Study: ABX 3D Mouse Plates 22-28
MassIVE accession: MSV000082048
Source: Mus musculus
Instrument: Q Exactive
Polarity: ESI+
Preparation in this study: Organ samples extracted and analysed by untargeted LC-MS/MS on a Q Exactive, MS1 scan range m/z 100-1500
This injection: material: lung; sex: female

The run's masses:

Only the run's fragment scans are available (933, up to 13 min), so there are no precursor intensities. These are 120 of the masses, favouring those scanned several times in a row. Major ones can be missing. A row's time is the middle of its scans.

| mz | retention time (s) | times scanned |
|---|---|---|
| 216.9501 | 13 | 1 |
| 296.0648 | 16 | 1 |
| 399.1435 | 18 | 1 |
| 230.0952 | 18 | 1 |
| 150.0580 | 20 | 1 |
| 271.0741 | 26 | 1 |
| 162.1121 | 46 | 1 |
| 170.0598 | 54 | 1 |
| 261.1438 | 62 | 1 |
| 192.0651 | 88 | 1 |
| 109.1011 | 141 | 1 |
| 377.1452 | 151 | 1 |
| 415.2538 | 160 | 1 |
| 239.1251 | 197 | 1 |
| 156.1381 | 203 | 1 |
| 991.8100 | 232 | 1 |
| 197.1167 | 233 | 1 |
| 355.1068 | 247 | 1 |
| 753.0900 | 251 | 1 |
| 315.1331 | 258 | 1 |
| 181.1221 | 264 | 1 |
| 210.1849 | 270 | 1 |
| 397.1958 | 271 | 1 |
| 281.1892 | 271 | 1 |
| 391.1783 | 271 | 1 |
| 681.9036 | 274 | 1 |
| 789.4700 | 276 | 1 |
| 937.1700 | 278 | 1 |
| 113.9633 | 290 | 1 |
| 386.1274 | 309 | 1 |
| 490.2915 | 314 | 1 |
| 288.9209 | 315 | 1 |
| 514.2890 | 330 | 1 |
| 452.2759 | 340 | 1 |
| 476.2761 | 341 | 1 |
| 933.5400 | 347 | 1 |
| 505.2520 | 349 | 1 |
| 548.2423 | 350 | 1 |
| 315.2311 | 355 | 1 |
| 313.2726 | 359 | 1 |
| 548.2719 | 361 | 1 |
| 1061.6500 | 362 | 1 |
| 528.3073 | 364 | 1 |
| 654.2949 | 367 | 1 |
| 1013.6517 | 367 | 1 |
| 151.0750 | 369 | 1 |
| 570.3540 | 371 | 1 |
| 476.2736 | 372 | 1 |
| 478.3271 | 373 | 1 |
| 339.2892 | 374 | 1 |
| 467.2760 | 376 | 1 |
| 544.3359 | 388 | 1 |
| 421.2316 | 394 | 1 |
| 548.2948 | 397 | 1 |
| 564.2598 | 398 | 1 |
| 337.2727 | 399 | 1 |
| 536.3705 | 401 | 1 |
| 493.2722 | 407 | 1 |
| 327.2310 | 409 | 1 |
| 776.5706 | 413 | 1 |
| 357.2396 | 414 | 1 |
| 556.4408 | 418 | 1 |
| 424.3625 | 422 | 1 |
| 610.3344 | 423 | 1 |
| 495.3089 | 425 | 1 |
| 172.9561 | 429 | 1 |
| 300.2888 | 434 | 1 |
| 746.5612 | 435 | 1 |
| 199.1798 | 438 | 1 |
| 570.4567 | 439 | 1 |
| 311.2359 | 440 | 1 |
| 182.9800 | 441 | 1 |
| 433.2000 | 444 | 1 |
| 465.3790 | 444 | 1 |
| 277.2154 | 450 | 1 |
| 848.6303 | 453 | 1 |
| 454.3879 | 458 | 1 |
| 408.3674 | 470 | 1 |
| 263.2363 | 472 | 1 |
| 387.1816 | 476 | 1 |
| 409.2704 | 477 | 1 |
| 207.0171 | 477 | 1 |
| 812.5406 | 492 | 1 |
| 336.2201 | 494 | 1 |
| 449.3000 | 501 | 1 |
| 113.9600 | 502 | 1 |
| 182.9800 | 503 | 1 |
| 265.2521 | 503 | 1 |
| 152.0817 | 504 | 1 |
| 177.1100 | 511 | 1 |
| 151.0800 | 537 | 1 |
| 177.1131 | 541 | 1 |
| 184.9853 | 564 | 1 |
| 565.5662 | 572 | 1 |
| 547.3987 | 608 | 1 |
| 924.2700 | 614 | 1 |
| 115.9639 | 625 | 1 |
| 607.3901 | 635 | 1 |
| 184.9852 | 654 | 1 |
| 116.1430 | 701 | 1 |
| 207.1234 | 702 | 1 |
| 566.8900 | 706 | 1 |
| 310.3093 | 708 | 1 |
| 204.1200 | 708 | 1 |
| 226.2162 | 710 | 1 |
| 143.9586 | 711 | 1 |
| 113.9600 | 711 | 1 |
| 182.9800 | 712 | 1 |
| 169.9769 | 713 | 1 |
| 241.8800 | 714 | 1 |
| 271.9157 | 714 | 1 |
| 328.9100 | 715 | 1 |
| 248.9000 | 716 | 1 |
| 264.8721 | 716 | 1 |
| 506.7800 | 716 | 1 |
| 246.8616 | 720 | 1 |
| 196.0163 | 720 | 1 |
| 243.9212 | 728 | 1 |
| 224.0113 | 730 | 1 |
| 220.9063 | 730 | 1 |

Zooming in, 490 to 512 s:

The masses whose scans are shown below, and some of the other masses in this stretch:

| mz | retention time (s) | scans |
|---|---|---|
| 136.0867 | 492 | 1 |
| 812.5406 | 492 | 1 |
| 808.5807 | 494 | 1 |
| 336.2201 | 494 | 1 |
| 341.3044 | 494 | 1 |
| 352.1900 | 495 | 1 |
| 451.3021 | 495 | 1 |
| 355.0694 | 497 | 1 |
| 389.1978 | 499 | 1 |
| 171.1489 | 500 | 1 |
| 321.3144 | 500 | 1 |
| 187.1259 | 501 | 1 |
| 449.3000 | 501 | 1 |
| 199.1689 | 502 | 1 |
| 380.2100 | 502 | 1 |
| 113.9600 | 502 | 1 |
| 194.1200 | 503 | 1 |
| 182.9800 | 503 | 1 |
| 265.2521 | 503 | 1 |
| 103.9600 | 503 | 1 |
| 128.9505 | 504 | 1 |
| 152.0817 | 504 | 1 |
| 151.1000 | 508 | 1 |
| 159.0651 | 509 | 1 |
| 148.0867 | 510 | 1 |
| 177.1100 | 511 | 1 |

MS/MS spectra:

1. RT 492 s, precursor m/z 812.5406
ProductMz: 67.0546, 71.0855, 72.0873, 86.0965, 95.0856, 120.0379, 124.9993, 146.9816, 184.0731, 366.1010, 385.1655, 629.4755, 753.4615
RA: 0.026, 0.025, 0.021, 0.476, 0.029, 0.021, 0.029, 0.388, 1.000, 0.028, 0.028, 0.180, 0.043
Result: Tentative composition C42H80NNaO10P+. Estimated probability 0.57.
Peak formulas, by exact mass: 86.0965 C5H12N+; 146.9816 C2H5NaO4P+

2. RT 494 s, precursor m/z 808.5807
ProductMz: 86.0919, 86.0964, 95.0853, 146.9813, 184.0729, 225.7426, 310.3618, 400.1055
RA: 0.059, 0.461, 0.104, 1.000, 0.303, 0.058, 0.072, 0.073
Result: Likely formula C44H84NO8P ([M+Na]+, ion C44H84NNaO8P+). Estimated probability 0.78. Class: Glycerophospholipids.
Peak formulas, by exact mass: 86.0964 C5H12N+; 95.0853 C7H11+; 146.9813 C2H5NaO4P+

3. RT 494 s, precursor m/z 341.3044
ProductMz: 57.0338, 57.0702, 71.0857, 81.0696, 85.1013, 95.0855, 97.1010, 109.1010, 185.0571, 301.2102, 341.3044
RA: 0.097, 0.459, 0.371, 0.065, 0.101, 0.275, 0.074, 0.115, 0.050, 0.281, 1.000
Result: Probably MG 18:0, C21H42O4, as [M+H-H2O]+. Estimated probability 0.78.
Peak formulas, by exact mass: 57.0338 C3H5O+; 57.0702 C4H9+; 71.0857 C5H11+; 81.0696 C6H9+; 85.1013 C6H13+; 95.0855 C7H11+; 97.1010 C7H13+; 109.1010 C8H13+; 341.3044 C21H41O3+ precursor

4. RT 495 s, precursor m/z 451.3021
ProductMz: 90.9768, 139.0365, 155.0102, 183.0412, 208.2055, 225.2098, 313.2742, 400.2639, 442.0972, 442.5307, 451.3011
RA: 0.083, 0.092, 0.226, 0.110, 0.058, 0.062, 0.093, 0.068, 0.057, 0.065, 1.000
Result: Likely formula C24H44O6 ([M+Na]+, ion C24H44NaO6+). Estimated probability 0.70.
Peak formulas, by exact mass: 139.0365 C5H8NaO3+; 313.2742 C19H37O3+; 451.3011 C24H44NaO6+ precursor
Possible structures for C24H44O6 [M+Na]+ (probability): Triheptanoin, CCCCCCC(=O)OCC(COC(=O)CCCCCC)OC(=O)CCCCCC, p=0.33; Sorbitan monooleate, CCCCCCCCC=CCCCCCCCC(=O)OCC(O)C1OCC(O)C1O, p=0.06; Stearolac, CCCCCCCCCCCCCCCCCC(=O)OC(C)C(=O)OC(C)C(=O)O, p=0.04; something else, p=0.57

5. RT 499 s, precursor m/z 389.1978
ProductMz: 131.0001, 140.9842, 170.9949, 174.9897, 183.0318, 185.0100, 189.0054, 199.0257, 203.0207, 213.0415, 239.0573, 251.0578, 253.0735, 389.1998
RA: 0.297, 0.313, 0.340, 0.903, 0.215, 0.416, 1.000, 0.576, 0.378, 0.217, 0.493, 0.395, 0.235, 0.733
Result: Likely metal adduct ion. Estimated probability 0.86.

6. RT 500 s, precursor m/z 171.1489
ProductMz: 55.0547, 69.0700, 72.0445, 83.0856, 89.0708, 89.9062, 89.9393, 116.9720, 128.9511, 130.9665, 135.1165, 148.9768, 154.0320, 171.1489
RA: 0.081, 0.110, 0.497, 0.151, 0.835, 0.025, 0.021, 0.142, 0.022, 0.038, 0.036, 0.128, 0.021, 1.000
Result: Tentatively 3-Cyclohexyl-1,1-dimethylurea, CN(C)C(=O)NC1CCCCC1 (C9H18N2O, [M+H]+). Estimated probability 0.57.
Peak formulas, by exact mass: 55.0547 C4H7+; 69.0700 C5H9+; 72.0445 C3H6NO+ (loss of C6H13N); 83.0856 C6H11+ (loss of C3H8N2O); 89.0708 C3H9N2O+ (loss of C6H10); 171.1489 C9H19N2O+ precursor
Possible structures for C9H18N2O [M+H]+ (probability): 3-Cyclohexyl-1,1-dimethylurea, CN(C)C(=O)NC1CCCCC1, p=0.57; something else, p=0.43

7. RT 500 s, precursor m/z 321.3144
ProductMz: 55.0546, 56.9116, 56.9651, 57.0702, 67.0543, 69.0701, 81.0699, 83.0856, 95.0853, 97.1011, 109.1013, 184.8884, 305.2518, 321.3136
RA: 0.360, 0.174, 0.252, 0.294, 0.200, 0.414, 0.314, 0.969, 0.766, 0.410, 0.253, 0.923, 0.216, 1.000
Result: Tentative composition C22H41O+. A better scan would help confirm this. Estimated probability 0.74.
Peak formulas, by exact mass: 55.0546 C4H7+; 57.0702 C4H9+; 67.0543 C5H7+; 69.0701 C5H9+; 81.0699 C6H9+; 83.0856 C6H11+; 95.0853 C7H11+; 97.1011 C7H13+; 109.1013 C8H13+; 321.3136 C22H41O+ precursor

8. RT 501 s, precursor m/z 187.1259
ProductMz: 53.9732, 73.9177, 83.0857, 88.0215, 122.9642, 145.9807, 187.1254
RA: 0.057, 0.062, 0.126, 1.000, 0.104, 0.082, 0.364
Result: Tentatively 3-cyclohexyl-1,1-dimethylthiourea, CN(C)C(=S)NC1CCCCC1 (C9H18N2S, [M+H]+). Estimated probability 0.61.
Peak formulas, by exact mass: 83.0857 C6H11+; 88.0215 C3H6NS+ (loss of C6H13N); 187.1254 C9H19N2S+ precursor
Possible structures for C9H18N2S [M+H]+ (probability): 3-cyclohexyl-1,1-dimethylthiourea, CN(C)C(=S)NC1CCCCC1, p=0.61; something else, p=0.39

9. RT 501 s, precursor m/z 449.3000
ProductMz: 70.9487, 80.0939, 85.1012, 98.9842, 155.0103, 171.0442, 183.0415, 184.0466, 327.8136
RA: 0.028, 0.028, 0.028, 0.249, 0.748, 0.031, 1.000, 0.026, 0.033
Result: Formula candidates: C23H46O6P+, score 0.15. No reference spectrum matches.

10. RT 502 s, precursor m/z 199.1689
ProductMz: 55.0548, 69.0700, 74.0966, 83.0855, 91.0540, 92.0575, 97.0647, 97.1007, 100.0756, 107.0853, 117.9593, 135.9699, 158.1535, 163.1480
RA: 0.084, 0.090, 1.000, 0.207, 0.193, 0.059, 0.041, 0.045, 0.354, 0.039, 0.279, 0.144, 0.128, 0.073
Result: Likely formula C12H22O2 ([M+H]+, ion C12H23O2+). Some main peaks are unassigned, so the spectrum may be mixed.

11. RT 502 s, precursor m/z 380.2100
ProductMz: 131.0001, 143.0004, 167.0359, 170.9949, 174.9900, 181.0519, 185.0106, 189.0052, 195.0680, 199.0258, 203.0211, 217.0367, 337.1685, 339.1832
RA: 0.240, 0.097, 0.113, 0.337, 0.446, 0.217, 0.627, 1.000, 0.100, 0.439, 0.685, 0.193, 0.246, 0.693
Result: Likely metal adduct ion. Estimated probability 0.87.

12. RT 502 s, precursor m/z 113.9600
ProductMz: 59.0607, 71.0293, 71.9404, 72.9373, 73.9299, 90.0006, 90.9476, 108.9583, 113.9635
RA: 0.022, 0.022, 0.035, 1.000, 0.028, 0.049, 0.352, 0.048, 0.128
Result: Likely inorganic or metal-containing ion. Estimated probability 0.80.

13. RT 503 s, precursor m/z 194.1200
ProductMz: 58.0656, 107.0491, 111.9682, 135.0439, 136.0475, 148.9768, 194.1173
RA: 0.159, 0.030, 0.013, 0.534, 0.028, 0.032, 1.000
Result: Likely formula C11H15NO2 ([M+H]+, ion C11H16NO2+). Estimated probability 0.87.
Peak formulas, by exact mass: 58.0656 C3H8N+; 107.0491 C7H7O+ (loss of C4H9NO); 135.0439 C8H7O2+ (loss of C3H9N); 194.1173 C11H16NO2+ precursor
Possible structures for C11H15NO2 [M+H]+ (probability): Butyl 4-aminobenzoate, CCCCOC(=O)c1ccc(N)cc1, p=0.36; pentyl pyridine-4-carboxylate, CCCCCOC(=O)c1ccncc1, p=0.04; something else, p=0.60

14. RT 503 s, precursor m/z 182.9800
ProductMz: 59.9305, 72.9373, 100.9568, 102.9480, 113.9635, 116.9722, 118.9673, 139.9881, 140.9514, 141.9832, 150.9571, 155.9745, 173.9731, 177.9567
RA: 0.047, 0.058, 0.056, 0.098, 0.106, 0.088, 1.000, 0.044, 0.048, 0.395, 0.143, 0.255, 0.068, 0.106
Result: Likely inorganic or metal-containing ion. Estimated probability 0.80.

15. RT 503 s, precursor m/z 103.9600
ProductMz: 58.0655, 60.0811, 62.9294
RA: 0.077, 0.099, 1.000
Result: Likely inorganic or metal-containing ion. A better scan would help confirm this. Estimated probability 0.78.

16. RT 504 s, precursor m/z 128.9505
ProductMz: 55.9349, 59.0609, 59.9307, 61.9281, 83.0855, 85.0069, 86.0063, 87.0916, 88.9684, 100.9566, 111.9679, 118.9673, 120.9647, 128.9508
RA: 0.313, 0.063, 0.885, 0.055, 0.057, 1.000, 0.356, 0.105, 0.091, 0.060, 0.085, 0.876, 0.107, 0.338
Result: Likely inorganic or metal-containing ion. Estimated probability 0.80.

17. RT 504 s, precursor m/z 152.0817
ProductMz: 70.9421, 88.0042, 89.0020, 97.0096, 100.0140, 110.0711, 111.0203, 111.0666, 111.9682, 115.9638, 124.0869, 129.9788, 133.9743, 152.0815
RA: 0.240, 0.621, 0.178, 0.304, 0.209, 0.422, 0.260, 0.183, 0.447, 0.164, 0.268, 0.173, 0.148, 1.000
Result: Tentative composition C7H10N3O+.

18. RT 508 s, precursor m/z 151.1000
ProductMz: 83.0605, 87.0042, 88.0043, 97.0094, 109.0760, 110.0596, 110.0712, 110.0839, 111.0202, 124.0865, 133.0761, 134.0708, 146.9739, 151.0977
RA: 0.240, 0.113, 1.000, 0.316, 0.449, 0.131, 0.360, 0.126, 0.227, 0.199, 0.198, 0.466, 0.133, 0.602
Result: Tentative composition C7H11N4+. Estimated probability 0.85.
Peak formulas, by exact mass: 83.0605 C4H7N2+ (loss of C3H4N2); 109.0760 C6H9N2+ (loss of CH2N2); 110.0712 C5H8N3+ (loss of C2H3N); 124.0865 C6H10N3+ (loss of HCN); 134.0708 C7H8N3+ (loss of NH3); 151.0977 C7H11N4+ precursor

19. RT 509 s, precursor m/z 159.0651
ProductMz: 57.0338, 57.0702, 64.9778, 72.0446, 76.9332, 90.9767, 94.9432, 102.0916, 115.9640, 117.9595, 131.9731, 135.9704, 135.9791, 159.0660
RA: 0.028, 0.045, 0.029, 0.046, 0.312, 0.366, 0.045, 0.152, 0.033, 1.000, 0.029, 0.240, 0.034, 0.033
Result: Likely inorganic or metal-containing ion. Estimated probability 0.80.

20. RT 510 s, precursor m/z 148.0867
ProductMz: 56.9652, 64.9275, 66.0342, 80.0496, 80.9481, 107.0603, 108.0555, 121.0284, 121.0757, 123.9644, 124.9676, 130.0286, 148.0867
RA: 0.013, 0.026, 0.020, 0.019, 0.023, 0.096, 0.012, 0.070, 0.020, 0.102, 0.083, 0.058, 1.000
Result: Tentative composition C8H10N3+.

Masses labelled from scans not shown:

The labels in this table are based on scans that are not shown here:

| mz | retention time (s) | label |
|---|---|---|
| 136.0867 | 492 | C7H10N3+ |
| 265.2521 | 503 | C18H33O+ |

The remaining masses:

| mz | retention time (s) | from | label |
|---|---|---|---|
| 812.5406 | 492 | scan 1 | tentatively C42H80NNaO10P+ |
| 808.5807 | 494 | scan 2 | probably C44H84NO8P [M+Na]+ |
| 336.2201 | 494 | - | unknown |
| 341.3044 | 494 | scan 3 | likely MG 18:0, C21H42O4 [M+H-H2O]+ |
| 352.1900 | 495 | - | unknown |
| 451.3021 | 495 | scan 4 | probably C24H44O6 [M+Na]+ |
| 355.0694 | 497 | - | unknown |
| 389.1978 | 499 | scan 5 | probably a metal adduct ion |
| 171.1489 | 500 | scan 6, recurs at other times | tentatively 3-Cyclohexyl-1,1-dimethylurea, C9H18N2O [M+H]+ (perhaps background, or a peak's tail) |
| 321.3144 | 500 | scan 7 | tentatively C22H41O+ |
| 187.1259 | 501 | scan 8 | tentatively 3-cyclohexyl-1,1-dimethylthiourea, C9H18N2S [M+H]+ |
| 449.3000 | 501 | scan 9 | unknown |
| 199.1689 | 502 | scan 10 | probably C12H22O2 [M+H]+ (the spectrum may be mixed) |
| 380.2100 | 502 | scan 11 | probably a metal adduct ion |
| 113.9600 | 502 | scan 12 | probably an inorganic or metal-containing ion |
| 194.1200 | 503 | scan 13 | probably C11H15NO2 [M+H]+ |
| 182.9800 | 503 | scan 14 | probably an inorganic or metal-containing ion |
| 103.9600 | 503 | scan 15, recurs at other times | probably an inorganic or metal-containing ion (perhaps background, or a peak's tail) |
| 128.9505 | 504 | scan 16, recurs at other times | probably an inorganic or metal-containing ion (perhaps background, or a peak's tail) |
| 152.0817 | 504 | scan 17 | tentatively C7H10N3O+ |
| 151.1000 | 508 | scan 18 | tentatively C7H11N4+ |
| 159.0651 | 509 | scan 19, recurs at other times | probably an inorganic or metal-containing ion (perhaps background, or a peak's tail) |
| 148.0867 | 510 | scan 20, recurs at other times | tentatively C8H10N3+ (perhaps background, or a peak's tail) |
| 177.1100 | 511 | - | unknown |